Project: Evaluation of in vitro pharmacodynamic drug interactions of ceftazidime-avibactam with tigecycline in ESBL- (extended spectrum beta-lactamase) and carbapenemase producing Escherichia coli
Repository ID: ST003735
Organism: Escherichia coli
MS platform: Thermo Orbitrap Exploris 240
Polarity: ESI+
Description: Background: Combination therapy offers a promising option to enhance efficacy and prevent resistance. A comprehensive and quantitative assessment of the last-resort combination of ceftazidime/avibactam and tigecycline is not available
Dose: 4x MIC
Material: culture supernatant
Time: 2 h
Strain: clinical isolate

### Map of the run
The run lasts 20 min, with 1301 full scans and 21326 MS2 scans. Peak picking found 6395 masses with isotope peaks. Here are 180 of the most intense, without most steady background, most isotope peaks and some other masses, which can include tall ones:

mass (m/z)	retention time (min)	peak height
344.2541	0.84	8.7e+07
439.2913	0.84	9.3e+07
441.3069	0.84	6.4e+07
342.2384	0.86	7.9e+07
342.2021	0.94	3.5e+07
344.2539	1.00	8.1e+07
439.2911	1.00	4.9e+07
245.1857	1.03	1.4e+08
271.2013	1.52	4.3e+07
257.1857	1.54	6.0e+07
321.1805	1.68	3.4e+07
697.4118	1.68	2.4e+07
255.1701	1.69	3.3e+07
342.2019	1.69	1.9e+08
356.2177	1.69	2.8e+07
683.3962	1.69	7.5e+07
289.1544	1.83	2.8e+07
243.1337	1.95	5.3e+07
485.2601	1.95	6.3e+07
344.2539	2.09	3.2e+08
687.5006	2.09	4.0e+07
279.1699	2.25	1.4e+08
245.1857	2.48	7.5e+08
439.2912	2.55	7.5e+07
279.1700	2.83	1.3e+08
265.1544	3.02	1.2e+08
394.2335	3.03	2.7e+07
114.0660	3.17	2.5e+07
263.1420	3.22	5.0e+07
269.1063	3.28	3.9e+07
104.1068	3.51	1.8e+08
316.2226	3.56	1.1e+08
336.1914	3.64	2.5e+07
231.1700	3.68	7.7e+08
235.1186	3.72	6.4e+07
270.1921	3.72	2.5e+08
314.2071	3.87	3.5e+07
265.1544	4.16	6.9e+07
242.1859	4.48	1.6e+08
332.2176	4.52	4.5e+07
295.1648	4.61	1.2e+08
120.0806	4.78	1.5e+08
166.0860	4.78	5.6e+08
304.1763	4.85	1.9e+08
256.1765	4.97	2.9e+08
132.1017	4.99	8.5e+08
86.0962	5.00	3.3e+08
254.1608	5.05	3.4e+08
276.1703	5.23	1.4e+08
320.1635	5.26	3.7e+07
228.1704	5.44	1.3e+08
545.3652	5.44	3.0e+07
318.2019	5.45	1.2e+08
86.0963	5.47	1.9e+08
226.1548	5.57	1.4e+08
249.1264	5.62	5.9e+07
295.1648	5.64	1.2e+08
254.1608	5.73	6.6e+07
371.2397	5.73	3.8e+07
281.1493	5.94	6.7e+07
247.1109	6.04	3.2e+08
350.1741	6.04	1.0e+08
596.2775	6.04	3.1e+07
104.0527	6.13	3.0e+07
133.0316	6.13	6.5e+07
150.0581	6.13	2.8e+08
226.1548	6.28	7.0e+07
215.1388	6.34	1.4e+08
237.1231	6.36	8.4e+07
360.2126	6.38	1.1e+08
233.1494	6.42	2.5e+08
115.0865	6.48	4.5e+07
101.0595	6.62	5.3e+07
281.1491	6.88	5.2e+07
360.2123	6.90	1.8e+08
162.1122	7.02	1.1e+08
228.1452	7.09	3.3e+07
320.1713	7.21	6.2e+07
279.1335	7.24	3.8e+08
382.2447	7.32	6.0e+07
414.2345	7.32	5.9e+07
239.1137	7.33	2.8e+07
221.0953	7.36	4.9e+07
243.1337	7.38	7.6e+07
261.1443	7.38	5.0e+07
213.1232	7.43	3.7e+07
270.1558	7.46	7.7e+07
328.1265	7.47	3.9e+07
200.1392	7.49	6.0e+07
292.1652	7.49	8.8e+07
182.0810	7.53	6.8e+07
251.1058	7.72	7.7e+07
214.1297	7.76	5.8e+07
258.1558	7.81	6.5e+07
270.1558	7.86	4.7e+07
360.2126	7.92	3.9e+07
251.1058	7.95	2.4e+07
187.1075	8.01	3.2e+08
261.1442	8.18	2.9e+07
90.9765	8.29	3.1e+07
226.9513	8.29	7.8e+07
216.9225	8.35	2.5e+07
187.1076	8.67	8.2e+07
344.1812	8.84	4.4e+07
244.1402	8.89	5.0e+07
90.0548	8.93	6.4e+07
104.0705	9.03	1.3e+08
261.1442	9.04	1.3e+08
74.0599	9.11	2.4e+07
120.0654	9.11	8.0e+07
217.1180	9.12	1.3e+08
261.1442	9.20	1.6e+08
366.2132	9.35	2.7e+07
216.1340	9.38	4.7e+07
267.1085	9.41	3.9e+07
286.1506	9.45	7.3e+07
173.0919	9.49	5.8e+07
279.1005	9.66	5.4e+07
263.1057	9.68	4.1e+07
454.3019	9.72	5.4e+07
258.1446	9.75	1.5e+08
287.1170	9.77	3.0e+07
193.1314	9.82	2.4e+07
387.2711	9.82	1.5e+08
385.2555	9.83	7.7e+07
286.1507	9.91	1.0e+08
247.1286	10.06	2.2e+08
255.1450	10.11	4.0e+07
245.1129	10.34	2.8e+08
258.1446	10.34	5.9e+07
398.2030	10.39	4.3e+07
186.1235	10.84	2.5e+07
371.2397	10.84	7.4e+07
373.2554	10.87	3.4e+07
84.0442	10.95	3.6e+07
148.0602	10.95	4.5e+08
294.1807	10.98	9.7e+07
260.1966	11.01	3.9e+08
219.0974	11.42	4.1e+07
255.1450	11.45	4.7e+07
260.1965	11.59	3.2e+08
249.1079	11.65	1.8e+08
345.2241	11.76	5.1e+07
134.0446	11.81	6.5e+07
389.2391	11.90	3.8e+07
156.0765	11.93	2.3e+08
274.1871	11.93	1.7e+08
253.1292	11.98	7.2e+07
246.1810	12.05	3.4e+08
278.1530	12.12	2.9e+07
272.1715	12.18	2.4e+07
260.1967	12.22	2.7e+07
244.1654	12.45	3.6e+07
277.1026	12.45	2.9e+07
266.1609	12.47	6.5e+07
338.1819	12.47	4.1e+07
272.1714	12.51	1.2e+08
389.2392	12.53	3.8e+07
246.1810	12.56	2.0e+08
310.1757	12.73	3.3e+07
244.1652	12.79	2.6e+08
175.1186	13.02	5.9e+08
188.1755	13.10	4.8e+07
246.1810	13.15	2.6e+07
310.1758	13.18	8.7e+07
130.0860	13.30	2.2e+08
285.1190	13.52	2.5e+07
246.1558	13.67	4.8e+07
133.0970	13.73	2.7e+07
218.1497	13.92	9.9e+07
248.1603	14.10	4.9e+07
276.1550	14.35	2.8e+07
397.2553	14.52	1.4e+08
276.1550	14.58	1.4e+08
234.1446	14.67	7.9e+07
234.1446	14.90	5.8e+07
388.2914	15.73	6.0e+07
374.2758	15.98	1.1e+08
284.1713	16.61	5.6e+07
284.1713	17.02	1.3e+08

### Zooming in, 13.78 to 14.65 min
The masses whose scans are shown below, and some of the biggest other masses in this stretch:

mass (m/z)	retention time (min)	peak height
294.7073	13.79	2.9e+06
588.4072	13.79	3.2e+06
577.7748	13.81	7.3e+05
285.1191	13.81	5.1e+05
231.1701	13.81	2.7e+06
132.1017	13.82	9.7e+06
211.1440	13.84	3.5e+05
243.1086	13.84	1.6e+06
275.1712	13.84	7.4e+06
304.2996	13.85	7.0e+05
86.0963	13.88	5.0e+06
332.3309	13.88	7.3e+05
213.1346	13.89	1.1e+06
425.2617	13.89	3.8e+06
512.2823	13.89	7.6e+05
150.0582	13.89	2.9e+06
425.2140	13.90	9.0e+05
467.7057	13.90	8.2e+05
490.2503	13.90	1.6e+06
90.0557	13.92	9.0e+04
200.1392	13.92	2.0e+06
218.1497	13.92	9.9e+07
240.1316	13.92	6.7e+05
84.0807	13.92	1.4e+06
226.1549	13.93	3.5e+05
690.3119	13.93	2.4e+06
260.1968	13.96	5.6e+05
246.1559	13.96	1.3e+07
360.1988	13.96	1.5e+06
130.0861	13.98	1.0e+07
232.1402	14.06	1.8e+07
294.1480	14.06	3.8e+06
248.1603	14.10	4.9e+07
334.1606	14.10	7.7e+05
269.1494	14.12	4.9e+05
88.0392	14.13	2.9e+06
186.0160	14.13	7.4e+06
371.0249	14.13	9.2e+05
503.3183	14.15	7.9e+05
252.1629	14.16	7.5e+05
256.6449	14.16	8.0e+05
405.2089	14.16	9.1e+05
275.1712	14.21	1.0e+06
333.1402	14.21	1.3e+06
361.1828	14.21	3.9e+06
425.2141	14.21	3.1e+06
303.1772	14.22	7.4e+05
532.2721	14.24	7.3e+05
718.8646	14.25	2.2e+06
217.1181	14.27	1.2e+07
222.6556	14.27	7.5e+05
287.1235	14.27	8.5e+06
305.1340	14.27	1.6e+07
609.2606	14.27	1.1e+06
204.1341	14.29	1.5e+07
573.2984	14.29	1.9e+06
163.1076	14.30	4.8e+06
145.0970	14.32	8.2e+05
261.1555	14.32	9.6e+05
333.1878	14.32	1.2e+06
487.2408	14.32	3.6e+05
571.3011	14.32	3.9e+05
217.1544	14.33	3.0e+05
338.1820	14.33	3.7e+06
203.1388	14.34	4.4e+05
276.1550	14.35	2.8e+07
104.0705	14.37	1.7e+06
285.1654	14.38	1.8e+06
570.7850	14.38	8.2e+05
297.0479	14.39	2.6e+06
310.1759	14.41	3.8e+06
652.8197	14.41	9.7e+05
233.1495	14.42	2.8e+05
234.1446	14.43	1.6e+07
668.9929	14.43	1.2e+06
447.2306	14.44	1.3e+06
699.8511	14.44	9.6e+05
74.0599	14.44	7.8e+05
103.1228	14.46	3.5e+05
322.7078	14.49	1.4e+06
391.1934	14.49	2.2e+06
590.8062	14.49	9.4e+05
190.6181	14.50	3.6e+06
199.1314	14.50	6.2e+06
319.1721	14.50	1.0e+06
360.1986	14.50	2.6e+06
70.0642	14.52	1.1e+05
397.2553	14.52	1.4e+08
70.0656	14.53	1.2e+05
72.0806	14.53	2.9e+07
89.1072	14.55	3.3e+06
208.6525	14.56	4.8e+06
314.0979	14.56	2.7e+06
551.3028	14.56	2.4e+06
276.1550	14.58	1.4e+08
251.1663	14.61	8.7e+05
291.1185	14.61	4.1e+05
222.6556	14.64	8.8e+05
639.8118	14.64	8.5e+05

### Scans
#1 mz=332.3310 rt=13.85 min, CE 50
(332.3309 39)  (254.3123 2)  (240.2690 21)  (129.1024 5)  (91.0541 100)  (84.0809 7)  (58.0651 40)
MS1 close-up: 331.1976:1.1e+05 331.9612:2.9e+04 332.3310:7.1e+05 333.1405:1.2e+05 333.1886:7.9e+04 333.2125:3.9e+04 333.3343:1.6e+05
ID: Ion formula C23H42N+; adduct and structure open. Estimated probability 1.00.
Annotated peaks: 58.0651 C3H8N+ | 84.0809 C5H10N+ | 91.0541 C7H7+ | 240.2690 C16H34N+ | 332.3309 precursor

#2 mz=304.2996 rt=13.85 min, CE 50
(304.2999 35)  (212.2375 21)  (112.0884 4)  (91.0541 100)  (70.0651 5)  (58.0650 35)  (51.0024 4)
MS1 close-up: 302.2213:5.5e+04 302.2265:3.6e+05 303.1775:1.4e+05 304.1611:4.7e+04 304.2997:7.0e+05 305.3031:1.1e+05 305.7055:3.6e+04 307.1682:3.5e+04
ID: Ion formula C21H38N+; adduct and structure open. Estimated probability 1.00. Class: Benzene and substituted derivatives.
Annotated peaks: 58.0650 C3H8N+ | 70.0651 C4H8N+ | 91.0541 C7H7+ | 212.2375 C14H30N+ | 304.2999 precursor

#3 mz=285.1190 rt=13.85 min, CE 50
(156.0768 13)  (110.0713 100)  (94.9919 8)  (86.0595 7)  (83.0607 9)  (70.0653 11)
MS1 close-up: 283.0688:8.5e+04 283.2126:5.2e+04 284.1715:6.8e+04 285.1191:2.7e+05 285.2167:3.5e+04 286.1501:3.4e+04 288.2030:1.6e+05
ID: C11H17N4O5+; most likely C11H16N4O5 as [M+H]+. No structure assigned. Estimated probability 0.95. Class: Carboxylic acids and derivatives.
Ranked candidates for C11H16N4O5 [M+H]+: Glutamylhistidine, NC(CCC(=O)O)C(=O)NC(Cc1c[nH]cn1)C(=O)O 0.22 | not listed 0.78
Annotated peaks: 70.0653 C4H8N+ | 83.0607 C4H7N2+ | 86.0595 C4H8NO+ | 110.0713 C5H8N3+ | 156.0768 C6H10N3O2+

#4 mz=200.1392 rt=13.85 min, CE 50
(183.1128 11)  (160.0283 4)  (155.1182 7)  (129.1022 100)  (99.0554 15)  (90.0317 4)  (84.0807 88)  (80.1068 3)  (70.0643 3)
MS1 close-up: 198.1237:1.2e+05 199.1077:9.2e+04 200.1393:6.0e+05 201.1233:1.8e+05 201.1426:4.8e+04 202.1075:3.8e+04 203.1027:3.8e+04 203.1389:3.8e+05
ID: Ion formula C9H18N3O2+; adduct and structure open. Estimated probability 0.99.
Annotated peaks: 84.0807 C5H10N+ | 99.0554 C4H7N2O+ | 129.1022 C6H13N2O+ | 155.1182 C8H15N2O+ | 183.1128 C9H15N2O2+

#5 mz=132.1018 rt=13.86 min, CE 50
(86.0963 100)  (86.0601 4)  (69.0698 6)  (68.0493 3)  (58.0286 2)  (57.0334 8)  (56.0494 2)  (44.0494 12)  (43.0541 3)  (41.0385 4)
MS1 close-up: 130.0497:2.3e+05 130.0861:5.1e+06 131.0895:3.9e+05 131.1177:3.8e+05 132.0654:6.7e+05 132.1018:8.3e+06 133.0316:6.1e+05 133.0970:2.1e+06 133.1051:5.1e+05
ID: Tentative: Leucine (C6H13NO2, [M+H]+), CC(C)CC(N)C(=O)O, or a close isomer. Ambiguous: Norleucine (CCCCC(N)C(=O)O) fits too. (Carboxylic acids and derivatives).
Annotated peaks: 41.0385 C3H5+ | 43.0541 C3H7+ | 44.0494 C2H6N+ | 69.0698 C5H9+ | 86.0963 C5H12N+

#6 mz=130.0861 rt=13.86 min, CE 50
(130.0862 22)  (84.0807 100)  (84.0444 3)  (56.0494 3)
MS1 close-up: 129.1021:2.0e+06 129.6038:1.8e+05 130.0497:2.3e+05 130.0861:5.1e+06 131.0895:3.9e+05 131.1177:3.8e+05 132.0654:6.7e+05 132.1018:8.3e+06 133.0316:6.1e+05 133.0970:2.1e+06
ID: C6H12NO2+; most likely C6H11NO2 as [M+H]+. No structure assigned. Estimated probability 0.99.
Ranked candidates for C6H11NO2 [M+H]+: Pipecolic acid, O=C(O)C1CCCCN1 0.26 | not listed 0.74
Annotated peaks: 84.0807 C5H10N+ | 130.0862 precursor

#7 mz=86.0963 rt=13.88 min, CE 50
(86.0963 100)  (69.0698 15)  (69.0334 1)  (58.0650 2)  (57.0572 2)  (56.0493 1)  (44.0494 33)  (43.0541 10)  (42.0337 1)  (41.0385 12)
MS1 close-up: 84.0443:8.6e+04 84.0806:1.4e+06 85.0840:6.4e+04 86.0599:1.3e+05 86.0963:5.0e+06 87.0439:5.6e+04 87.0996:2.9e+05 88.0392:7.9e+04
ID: Ion formula C5H12N+; adduct and structure open. Possibly formed in the source. Estimated probability 1.00.
Annotated peaks: 41.0385 C3H5+ | 43.0541 C3H7+ | 44.0494 C2H6N+ | 58.0650 C3H8N+ | 69.0698 C5H9+ | 86.0963 precursor

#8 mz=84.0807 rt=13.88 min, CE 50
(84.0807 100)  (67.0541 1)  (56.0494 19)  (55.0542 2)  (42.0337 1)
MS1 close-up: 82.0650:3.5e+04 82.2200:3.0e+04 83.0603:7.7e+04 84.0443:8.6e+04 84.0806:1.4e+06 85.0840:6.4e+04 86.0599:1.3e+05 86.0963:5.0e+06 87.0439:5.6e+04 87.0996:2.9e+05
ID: Ion formula C5H10N+; adduct and structure open. Estimated probability 1.00.
Ranked candidates: Prolinol, OCC1CCCN1 as [M+H-H2O]+ 0.14 | piperidin-3-ol, OC1CCCNC1 as [M+H-H2O]+ 0.10 | Tetrahydropyridine, C1=CNCCC1 as [M+H]+ 0.05 | not listed 0.71
Annotated peaks: 42.0337 C2H4N+ | 55.0542 C4H7+ | 56.0494 C3H6N+ | 67.0541 C5H7+ | 84.0807 precursor

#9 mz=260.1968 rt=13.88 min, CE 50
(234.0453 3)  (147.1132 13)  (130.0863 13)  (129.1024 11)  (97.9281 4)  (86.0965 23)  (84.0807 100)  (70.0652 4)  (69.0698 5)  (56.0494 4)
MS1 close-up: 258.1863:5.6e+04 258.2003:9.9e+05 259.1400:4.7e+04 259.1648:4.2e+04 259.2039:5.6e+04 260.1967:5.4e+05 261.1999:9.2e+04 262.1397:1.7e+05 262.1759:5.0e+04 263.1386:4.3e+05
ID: C12H26N3O3+; most likely C12H25N3O3 as [M+H]+. No structure assigned. Estimated probability 0.98. Class: Carboxylic acids and derivatives.
Annotated peaks: 56.0494 C3H6N+ | 69.0698 C5H9+ | 84.0807 C5H10N+ | 86.0965 C5H12N+ | 129.1024 C6H13N2O+ | 130.0863 C6H12NO2+ | 147.1132 C6H15N2O2+

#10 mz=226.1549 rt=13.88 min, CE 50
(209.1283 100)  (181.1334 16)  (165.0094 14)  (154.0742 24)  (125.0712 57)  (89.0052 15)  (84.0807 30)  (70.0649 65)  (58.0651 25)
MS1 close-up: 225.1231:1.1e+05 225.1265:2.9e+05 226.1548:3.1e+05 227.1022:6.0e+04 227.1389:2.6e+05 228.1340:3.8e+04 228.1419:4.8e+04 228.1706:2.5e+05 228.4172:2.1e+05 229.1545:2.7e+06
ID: C11H20N3O2+; most likely C11H19N3O2 as [M+H]+. No structure assigned. Estimated probability 0.81. Class: Carboxylic acids and derivatives.
Annotated peaks: 58.0651 C3H8N+ | 70.0649 C4H8N+ | 84.0807 C5H10N+ | 125.0712 C6H9N2O+ | 154.0742 C7H10N2O2+• | 181.1334 C10H17N2O+ | 209.1283 C11H17N2O2+

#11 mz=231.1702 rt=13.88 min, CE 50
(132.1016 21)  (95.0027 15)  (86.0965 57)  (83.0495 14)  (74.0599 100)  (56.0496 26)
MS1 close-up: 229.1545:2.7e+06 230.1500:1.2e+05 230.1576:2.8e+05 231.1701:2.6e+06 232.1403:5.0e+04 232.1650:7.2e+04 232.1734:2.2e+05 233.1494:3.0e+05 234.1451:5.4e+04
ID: C11H23N2O3+; most likely C11H22N2O3 as [M+H]+. No structure assigned. Estimated probability 0.95.
Annotated peaks: 56.0496 C3H6N+ | 74.0599 C3H8NO+ | 83.0495 C5H7O+ | 86.0965 C5H12N+ | 132.1016 C6H14NO2+

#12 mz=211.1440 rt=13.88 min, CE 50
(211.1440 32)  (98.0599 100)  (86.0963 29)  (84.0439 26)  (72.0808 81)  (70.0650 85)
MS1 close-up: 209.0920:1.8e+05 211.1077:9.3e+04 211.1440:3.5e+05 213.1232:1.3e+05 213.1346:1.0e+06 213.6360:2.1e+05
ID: Ion formula C11H19N2O2+; adduct and structure open. Estimated probability 1.00. Class: Carboxylic acids and derivatives. Possibly formed in the source.
Annotated peaks: 70.0650 C4H8N+ | 72.0808 C4H10N+ | 84.0439 C4H6NO+ | 86.0963 C5H12N+ | 98.0599 C5H8NO+ | 211.1440 precursor

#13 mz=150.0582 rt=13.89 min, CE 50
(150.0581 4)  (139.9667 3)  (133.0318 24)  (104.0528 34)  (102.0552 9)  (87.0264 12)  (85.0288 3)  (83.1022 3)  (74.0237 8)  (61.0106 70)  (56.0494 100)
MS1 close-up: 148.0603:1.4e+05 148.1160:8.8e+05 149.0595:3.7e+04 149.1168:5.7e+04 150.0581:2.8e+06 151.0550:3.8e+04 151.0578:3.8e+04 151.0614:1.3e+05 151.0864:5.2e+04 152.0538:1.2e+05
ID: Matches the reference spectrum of Methionine. Formula C5H11NO2S, ion [M+H]+, structure CSCCC(N)C(=O)O.
Annotated peaks: 56.0494 C3H6N+ | 61.0106 C2H5S+ | 74.0237 C2H4NO2+ | 85.0288 C4H5O2+ | 87.0264 C4H7S+ | 102.0552 C4H8NO2+ | 104.0528 C4H10NS+ | 133.0318 C5H9O2S+ | 150.0581 precursor

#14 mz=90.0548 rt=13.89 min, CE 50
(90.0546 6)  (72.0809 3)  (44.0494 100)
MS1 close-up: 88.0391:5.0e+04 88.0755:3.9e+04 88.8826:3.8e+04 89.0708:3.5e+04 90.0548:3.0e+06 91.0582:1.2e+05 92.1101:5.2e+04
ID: Ion formula C3H8NO2+; adduct and structure open. Estimated probability 1.00.
Ranked candidates for C3H7NO2 [M+H]+: Alanine, CC(N)C(=O)O 0.05 | Sarcosine, CNCC(=O)O 0.05 | beta-Alanine, NCCC(=O)O 0.04 | not listed 0.86
Annotated peaks: 44.0494 C2H6N+ | 90.0546 precursor

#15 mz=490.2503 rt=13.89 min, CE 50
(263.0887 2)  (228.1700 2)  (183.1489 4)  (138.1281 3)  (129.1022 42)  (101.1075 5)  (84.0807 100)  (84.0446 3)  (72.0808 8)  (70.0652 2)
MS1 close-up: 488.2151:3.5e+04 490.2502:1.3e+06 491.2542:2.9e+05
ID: Ion formula C20H36N5O9+; adduct and structure open. Estimated probability 1.00.
Annotated peaks: 72.0808 C4H10N+ | 84.0807 C5H10N+ | 101.1075 C5H13N2+ | 129.1022 C6H13N2O+

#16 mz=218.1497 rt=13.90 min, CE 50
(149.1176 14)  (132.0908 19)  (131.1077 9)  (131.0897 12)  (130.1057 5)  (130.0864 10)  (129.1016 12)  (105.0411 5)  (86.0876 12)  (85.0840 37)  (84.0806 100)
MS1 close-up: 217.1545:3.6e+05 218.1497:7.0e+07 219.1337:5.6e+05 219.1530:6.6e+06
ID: Ion formula C9H20N3O3+; adduct and structure open. Estimated probability 0.99.
Annotated peaks: 84.0806 C5H10N+ | 129.1016 C6H13N2O+ | 130.0864 C6H12NO2+ | 149.1176 C7H17O3+

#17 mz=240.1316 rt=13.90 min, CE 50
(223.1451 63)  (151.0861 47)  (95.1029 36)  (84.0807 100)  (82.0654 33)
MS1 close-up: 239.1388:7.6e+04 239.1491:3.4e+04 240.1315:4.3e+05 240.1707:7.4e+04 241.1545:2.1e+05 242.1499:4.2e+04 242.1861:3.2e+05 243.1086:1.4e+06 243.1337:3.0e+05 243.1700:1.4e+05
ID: C9H19N3NaO3+; most likely C9H19N3O3 as [M+Na]+. No structure assigned. This ion alone may not settle the call. Estimated probability 0.92.
Annotated peaks: 82.0654 C5H8N+ | 84.0807 C5H10N+ | 151.0861 C8H11N2O+

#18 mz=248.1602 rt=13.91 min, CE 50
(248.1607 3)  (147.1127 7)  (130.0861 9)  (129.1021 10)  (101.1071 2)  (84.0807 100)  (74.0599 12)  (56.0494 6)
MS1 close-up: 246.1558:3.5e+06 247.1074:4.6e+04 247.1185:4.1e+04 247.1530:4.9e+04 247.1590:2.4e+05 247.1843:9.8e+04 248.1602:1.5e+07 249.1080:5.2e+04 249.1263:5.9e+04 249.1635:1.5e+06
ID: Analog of Lysyl-serine (NCCCCC(N)C(=O)NC(CO)C(=O)O); mass difference +14.0157, +CH2. (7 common, 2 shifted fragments) Ion C10H22N3O4+, neutral C10H21N3O4. Reads as one more CH2 (methylated form or homolog).
Annotated peaks: 56.0494 C3H6N+ | 84.0807 C5H10N+ | 101.1071 C5H13N2+ | 129.1021 C6H13N2O+ | 130.0861 C6H12NO2+ | 147.1127 C6H15N2O2+ | 248.1607 precursor

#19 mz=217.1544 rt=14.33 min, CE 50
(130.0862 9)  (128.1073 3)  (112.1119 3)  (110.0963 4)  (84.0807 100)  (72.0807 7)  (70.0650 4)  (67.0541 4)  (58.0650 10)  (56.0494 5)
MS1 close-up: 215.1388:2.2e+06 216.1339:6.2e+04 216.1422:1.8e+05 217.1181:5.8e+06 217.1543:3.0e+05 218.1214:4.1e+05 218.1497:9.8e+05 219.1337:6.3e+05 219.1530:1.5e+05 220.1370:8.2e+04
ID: [M+H]+ of C10H20N2O3; best candidate, uncertain: N2-acetyl,N6,N6-dimethyllysine, CC(=O)NC(CCCCN(C)C)C(=O)O. Estimated probability 0.67. Class: Carboxylic acids and derivatives. The spectrum may be mixed.
Ranked candidates for C10H20N2O3 [M+H]+: N2-acetyl,N6,N6-dimethyllysine, CC(=O)NC(CCCCN(C)C)C(=O)O 0.67 | not listed 0.33
Annotated peaks: 56.0494 C3H6N+ | 58.0650 C3H8N+ | 70.0650 C4H8N+ | 72.0807 C4H10N+ | 84.0807 C5H10N+ | 130.0862 C6H12NO2+

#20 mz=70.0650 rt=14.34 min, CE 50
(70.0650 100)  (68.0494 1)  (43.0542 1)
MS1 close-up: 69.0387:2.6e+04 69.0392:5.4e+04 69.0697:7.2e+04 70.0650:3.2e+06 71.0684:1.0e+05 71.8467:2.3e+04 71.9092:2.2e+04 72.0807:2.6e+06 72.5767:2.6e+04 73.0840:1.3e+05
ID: Ion formula C4H8N+; adduct and structure open. Possibly formed in the source. Estimated probability 0.99.
Annotated peaks: 43.0542 C3H7+ | 70.0650 precursor

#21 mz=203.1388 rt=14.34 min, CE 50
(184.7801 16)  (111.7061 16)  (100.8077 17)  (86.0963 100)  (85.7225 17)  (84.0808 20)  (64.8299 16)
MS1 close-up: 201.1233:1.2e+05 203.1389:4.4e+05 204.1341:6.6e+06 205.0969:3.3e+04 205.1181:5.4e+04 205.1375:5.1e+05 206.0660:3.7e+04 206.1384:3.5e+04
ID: C9H19N2O3+; most likely C9H18N2O3 as [M+H]+. No structure assigned. Estimated probability 0.72. Class: Carboxylic acids and derivatives.
Ranked candidates for C9H18N2O3 [M+H]+: Leu-ala, CC(C)CC(N)C(=O)NC(C)C(=O)O 0.10 | Ala-Leu, CC(C)CC(NC(=O)C(C)N)C(=O)O 0.06 | Ala-Ile, CCC(C)C(NC(=O)C(C)N)C(=O)O 0.05 | H-ile-ala-oh, CCC(C)C(N)C(=O)NC(C)C(=O)O 0.03 | not listed 0.76
Annotated peaks: 84.0808 C5H10N+ | 86.0963 C5H12N+

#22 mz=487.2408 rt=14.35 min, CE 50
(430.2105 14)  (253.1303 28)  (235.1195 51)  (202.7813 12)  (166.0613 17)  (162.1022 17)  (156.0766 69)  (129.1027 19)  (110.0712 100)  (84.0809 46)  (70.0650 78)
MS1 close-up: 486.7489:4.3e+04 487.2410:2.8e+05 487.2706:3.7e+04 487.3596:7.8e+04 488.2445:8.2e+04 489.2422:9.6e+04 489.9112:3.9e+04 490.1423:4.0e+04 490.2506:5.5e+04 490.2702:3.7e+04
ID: C22H31N8O5+; most likely C22H30N8O5 as [M+H]+. No structure assigned. Estimated probability 0.77.
Ranked candidates for C22H30N8O5 [M+H]+: O=C(O)C(Cc1cnc[nH]1)NC(=O)C1CCCN1C(=O)C(Cc1cnc[nH]1)NC(=O)C1CCCN1 (in silico) 0.14 | NC(Cc1cnc[nH]1)C(=O)N1CCCC1C(=O)N1CCCC1C(=O)NC(Cc1cnc[nH]1)C(=O)O (in silico) 0.04 | not listed 0.82
Annotated peaks: 70.0650 C4H8N+ | 84.0809 C5H10N+ | 110.0712 C5H8N3+ | 129.1027 C6H13N2O+ | 156.0766 C6H10N3O2+ | 162.1022 C9H12N3+ | 166.0613 C7H8N3O2+ | 235.1195 C11H15N4O2+

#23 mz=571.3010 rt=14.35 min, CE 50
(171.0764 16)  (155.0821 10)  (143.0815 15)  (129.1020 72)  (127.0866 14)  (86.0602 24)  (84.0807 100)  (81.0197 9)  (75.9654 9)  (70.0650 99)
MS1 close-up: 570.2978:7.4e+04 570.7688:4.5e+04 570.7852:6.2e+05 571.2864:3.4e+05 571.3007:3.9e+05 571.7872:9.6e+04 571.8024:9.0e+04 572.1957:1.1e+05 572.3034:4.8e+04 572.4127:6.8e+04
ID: Fragments with one fitting formula: 171.0764 C7H11N2O3+, 143.0815 C6H11N2O2+, 129.1020 C6H13N2O+, 127.0866 C6H11N2O+, 86.0602 C4H8NO+, 84.0807 C5H10N+, 70.0650 C4H8N+. Often a marker: 84.0807 (lysine or pipecolate immonium), 70.0650 (proline immonium); isomers are possible. The spectrum may be mixed.

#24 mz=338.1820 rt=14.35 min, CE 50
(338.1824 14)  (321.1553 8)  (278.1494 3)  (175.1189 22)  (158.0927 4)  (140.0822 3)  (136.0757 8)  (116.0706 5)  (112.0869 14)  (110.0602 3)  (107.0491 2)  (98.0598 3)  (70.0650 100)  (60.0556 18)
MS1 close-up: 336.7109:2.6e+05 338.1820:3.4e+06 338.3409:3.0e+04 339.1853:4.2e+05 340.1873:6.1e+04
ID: [M+H]+ of C15H23N5O4; a weak lead is Arginyltyrosine, N=C(N)NCCCC(N)C(=O)NC(Cc1ccc(O)cc1)C(=O)O or something close to it. Estimated probability 0.51.
Ranked candidates for C15H23N5O4 [M+H]+: Arginyltyrosine, N=C(N)NCCCC(N)C(=O)NC(Cc1ccc(O)cc1)C(=O)O 0.13 | Kyotorphin, N=C(N)NCCCC(NC(=O)C(N)Cc1ccc(O)cc1)C(=O)O 0.10 | not listed 0.77
Annotated peaks: 70.0650 C4H8N+ | 112.0869 C5H10N3+ | 116.0706 C5H10NO2+ | 136.0757 C8H10NO+ | 175.1189 C6H15N4O2+ | 321.1553 C15H21N4O4+ | 338.1824 precursor

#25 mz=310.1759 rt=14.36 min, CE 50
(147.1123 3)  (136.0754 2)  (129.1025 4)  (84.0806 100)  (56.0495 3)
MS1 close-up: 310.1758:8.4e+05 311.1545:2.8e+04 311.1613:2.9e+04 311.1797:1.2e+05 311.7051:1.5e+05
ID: [M+H]+ of C15H23N3O4; a weak lead is H-Lys-Tyr-OH, NCCCCC(N)C(=O)NC(Cc1ccc(O)cc1)C(=O)O or something close to it. Estimated probability 0.52. Class: Carboxylic acids and derivatives.
Ranked candidates for C15H23N3O4 [M+H]+: H-Lys-Tyr-OH, NCCCCC(N)C(=O)NC(Cc1ccc(O)cc1)C(=O)O 0.29 | tyrosyllysine, NCCCCC(NC(=O)C(N)Cc1ccc(O)cc1)C(=O)O 0.07 | not listed 0.64
Annotated peaks: 84.0806 C5H10N+

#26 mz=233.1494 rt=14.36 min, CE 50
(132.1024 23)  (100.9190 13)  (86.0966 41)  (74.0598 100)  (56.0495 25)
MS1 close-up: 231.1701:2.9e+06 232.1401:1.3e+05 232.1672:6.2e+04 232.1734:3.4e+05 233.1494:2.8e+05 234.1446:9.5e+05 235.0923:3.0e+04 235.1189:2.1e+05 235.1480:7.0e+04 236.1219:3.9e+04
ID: C10H21N2O4+; most likely C10H20N2O4 as [M+H]+. No structure assigned. Estimated probability 0.97.
Annotated peaks: 56.0495 C3H6N+ | 74.0598 C3H8NO+ | 86.0966 C5H12N+ | 132.1024 C6H14NO2+

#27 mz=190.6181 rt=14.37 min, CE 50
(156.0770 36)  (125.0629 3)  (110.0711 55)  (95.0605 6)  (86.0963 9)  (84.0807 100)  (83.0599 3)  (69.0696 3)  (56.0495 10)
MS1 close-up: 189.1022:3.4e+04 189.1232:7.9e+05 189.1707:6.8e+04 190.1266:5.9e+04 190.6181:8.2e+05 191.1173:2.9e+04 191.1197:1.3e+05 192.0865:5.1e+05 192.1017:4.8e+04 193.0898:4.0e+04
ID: No confident match or formula.

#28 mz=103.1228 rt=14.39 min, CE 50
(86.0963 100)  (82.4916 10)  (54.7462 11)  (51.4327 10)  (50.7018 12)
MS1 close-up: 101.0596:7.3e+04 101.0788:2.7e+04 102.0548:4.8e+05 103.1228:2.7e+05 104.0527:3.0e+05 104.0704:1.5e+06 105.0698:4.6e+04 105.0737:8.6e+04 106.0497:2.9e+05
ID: C5H15N2+; most likely C5H14N2 as [M+H]+. No structure assigned. Estimated probability 0.79. Class: Organonitrogen compounds. A better scan would help confirm this.
Ranked candidates for C5H14N2 [M+H]+: Cadaverine, NCCCCCN 0.33 | Dimethylaminopropylamine, CN(C)CCCN 0.06 | N-Isopropylethylenediamine, CC(C)NCCN 0.04 | not listed 0.57
Annotated peaks: 86.0963 C5H12N+

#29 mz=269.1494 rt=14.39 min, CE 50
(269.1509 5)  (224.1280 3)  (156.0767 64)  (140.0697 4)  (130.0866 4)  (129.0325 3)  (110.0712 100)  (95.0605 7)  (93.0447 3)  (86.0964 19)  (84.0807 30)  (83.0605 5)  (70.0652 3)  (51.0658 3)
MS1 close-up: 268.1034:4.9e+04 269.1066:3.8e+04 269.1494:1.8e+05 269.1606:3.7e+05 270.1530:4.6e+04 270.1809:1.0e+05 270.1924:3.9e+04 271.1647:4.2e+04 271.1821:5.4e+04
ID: Best ion formula, uncertain: C13H21N2O4+. The spectrum may be mixed.

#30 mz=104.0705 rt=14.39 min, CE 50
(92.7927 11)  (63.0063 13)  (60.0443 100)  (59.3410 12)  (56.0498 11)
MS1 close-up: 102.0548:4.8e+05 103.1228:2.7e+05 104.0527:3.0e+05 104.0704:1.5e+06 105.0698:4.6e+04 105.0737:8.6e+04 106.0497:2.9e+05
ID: C4H10NO2+; most likely C4H9NO2 as [M+H]+. No structure assigned. Estimated probability 0.77.
Annotated peaks: 56.0498 C3H6N+ | 60.0443 C2H6NO+

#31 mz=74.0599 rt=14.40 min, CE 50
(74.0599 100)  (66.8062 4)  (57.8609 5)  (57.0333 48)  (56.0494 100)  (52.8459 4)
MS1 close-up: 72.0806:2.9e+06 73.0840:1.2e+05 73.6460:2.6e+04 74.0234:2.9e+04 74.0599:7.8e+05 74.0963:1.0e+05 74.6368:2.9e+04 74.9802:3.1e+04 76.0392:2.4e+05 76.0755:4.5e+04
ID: Ion formula C3H8NO+; adduct and structure open. Possibly formed in the source. Estimated probability 1.00.
Annotated peaks: 56.0494 C3H6N+ | 57.0333 C3H5O+ | 74.0599 precursor

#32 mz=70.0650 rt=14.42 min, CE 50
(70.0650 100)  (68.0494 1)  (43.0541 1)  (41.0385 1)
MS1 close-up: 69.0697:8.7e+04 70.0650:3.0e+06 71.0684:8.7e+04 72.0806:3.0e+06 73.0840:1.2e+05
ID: Ion formula C4H8N+; adduct and structure open. Possibly formed in the source. Estimated probability 0.99.
Annotated peaks: 41.0385 C3H5+ | 43.0541 C3H7+ | 70.0650 precursor

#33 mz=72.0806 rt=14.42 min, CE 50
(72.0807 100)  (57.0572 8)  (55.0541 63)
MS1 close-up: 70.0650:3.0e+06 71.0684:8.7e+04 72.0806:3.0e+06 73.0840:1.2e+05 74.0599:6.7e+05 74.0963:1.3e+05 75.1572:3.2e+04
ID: Ion formula C4H10N+; adduct and structure open. Estimated probability 1.00.
Annotated peaks: 55.0541 C4H7+ | 72.0807 precursor

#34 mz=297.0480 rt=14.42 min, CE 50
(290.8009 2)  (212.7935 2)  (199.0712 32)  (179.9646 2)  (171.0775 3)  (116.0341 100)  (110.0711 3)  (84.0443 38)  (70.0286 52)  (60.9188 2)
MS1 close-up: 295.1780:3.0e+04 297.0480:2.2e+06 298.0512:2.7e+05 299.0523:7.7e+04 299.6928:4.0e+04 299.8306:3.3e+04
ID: Best ion formula, uncertain: C8H14N2O8P+. Estimated probability 0.59.
Ranked candidates for C8H13N2O8P [M+H]+: O=C1CCC(C(=O)NC(COP(=O)(O)O)C(=O)O)N1 (in silico) 0.16 | not listed 0.84
Annotated peaks: 70.0286 C3H4NO+ | 84.0443 C4H6NO+ | 116.0341 C4H6NO3+ | 199.0712 C8H11N2O4+

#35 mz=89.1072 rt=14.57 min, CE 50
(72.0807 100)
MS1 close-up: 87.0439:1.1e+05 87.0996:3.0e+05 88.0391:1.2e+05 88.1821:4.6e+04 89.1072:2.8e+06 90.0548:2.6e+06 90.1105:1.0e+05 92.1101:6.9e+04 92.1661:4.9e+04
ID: C4H13N2+; most likely C4H12N2 as [M+H]+. No structure assigned. Estimated probability 0.93. Class: Organonitrogen compounds.
Annotated peaks: 72.0807 C4H10N+

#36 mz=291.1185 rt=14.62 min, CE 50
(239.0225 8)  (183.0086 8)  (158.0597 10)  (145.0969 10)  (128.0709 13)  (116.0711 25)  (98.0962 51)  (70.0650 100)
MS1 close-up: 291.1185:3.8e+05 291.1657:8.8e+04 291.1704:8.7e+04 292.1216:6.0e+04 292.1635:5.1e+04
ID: Formula C11H18N2O7 ([M+H]+), rings plus double bonds: 4. No structure assigned.
Annotated peaks: 70.0650 C4H8N+ | 98.0962 C6H12N+ | 116.0711 C5H10NO2+ | 128.0709 C6H10NO2+ | 145.0969 C6H13N2O2+ | 158.0597 C10H8NO+

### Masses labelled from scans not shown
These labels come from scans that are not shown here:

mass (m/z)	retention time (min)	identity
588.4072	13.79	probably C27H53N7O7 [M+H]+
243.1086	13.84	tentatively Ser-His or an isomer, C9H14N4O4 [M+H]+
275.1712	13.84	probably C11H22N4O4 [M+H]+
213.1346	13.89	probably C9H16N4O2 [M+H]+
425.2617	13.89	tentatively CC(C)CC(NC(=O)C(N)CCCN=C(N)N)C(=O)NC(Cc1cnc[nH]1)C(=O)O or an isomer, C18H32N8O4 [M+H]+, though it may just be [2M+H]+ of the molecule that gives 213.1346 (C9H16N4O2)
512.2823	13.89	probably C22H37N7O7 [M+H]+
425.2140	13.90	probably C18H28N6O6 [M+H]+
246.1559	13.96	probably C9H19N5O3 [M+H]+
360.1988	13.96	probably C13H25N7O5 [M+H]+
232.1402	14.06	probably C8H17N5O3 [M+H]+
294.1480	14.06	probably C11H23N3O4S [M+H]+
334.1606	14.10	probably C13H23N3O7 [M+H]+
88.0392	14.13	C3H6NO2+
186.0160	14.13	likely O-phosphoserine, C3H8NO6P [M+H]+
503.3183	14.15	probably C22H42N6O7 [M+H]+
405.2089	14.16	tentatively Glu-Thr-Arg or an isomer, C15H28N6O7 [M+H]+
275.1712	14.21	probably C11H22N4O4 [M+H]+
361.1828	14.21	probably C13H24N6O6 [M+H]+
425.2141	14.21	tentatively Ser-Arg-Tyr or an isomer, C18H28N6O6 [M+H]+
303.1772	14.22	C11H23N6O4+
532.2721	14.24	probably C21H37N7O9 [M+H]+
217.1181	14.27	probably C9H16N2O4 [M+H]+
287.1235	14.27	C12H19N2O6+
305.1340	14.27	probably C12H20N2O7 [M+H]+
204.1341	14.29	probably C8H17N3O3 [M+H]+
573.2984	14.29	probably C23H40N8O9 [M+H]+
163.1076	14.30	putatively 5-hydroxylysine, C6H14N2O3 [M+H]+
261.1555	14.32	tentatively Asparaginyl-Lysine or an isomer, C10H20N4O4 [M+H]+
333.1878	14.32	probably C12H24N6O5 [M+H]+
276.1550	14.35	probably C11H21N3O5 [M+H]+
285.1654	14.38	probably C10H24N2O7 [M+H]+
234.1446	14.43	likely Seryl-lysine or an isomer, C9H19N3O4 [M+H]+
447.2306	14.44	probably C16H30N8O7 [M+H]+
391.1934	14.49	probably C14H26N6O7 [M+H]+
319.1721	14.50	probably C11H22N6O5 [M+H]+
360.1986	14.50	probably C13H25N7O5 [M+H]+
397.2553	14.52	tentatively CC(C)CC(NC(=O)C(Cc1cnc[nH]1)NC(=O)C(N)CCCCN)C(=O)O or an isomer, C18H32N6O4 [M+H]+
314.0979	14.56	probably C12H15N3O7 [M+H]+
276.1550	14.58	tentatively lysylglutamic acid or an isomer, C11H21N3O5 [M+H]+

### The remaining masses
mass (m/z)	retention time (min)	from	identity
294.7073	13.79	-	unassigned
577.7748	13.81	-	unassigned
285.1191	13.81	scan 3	probably C11H16N4O5 [M+H]+
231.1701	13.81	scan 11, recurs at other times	probably C11H22N2O3 [M+H]+ (perhaps background, or a peak's tail)
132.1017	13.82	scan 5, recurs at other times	tentatively Leucine or an isomer, C6H13NO2 [M+H]+ (perhaps background, or a peak's tail)
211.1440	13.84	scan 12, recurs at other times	C11H19N2O2+ (perhaps background, or a peak's tail)
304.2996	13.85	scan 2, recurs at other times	C21H38N+ (perhaps background, or a peak's tail)
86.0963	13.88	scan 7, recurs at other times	C5H12N+ (perhaps background, or a peak's tail)
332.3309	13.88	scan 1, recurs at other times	C23H42N+ (perhaps background, or a peak's tail)
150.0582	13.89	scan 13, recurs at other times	putatively Methionine, C5H11NO2S [M+H]+ (perhaps background, or a peak's tail)
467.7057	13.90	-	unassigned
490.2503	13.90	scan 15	C20H36N5O9+
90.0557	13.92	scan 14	C3H8NO2+
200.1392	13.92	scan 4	C9H18N3O2+
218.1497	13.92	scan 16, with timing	probably [M+H]+ of the molecule that gives 240.1316 (C9H19N3O3)
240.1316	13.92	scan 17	probably C9H19N3O3 [M+Na]+
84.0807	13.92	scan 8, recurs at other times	C5H10N+ (perhaps background, or a peak's tail)
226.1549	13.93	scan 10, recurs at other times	probably C11H19N3O2 [M+H]+ (perhaps background, or a peak's tail)
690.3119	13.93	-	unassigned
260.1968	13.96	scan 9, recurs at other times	probably C12H25N3O3 [M+H]+ (perhaps background, or a peak's tail)
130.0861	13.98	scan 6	probably C6H11NO2 [M+H]+
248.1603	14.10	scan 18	C10H22N3O4+
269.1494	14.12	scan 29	tentatively C13H21N2O4+ (the spectrum may be mixed)
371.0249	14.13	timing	probably [2M+H]+ of the molecule that gives 186.0160 (likely O-phosphoserine)
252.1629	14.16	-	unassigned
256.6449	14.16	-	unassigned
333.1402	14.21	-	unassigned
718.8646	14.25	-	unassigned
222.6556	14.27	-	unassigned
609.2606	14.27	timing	probably [2M+H]+ of the molecule that gives 305.1340 (C12H20N2O7)
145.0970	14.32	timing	probably [M+H-H2O]+ of the molecule that gives 163.1076 (putatively 5-hydroxylysine)
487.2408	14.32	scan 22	probably C22H30N8O5 [M+H]+
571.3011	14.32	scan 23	unassigned
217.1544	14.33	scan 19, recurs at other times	tentatively N2-acetyl,N6,N6-dimethyllysine, C10H20N2O3 [M+H]+ (the spectrum may be mixed) (perhaps background, or a peak's tail)
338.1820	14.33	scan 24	tentatively Arginyltyrosine or an isomer, C15H23N5O4 [M+H]+
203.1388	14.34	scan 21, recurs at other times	probably C9H18N2O3 [M+H]+ (perhaps background, or a peak's tail)
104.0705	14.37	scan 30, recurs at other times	probably C4H9NO2 [M+H]+ (perhaps background, or a peak's tail)
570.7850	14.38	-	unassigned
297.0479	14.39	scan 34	tentatively C8H14N2O8P+
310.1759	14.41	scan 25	tentatively H-Lys-Tyr-OH or an isomer, C15H23N3O4 [M+H]+
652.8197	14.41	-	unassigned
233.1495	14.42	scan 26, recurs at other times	probably C10H20N2O4 [M+H]+ (perhaps background, or a peak's tail)
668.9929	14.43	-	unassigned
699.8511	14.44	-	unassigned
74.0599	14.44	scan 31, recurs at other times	C3H8NO+ (perhaps background, or a peak's tail)
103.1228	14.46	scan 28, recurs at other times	probably C5H14N2 [M+H]+ (perhaps background, or a peak's tail)
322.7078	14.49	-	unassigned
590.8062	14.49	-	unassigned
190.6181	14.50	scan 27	unassigned
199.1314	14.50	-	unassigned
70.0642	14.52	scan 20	C4H8N+
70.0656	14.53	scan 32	C4H8N+
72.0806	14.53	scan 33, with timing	probably [M+H-NH3]+ of the molecule that gives 89.1072 (C4H12N2)
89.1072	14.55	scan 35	probably C4H12N2 [M+H]+
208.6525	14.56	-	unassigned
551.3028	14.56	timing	probably [2M+H]+ of the molecule that gives 276.1550 (tentatively lysylglutamic acid or an isomer)
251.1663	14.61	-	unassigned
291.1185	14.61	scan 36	probably C11H18N2O7 [M+H]+
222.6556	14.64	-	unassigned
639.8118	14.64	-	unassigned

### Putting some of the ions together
- At 13.92 min, 2 masses probably come from one molecule, C9H19N3O3: 240.1316 [M+Na]+ and 218.1497 [M+H]+.
- At 14.13 min, 2 masses probably come from one molecule, likely O-phosphoserine (C3H8NO6P): 186.0160 [M+H]+ and 371.0249 [2M+H]+.
- At 14.27 min, 2 masses probably come from one molecule, C12H20N2O7: 305.1340 [M+H]+ and 609.2606 [2M+H]+.
- At 14.30 min, 2 masses probably come from one molecule, putatively 5-hydroxylysine (C6H14N2O3): 163.1076 [M+H]+ and 145.0970 [M+H-H2O]+.
- At 14.55 min, 2 masses probably come from one molecule, C4H12N2: 89.1072 [M+H]+ and 72.0806 [M+H-NH3]+.
- At 14.58 min, 2 masses probably come from one molecule, tentatively lysylglutamic acid or an isomer (C11H21N3O5): 276.1550 [M+H]+ and 551.3028 [2M+H]+.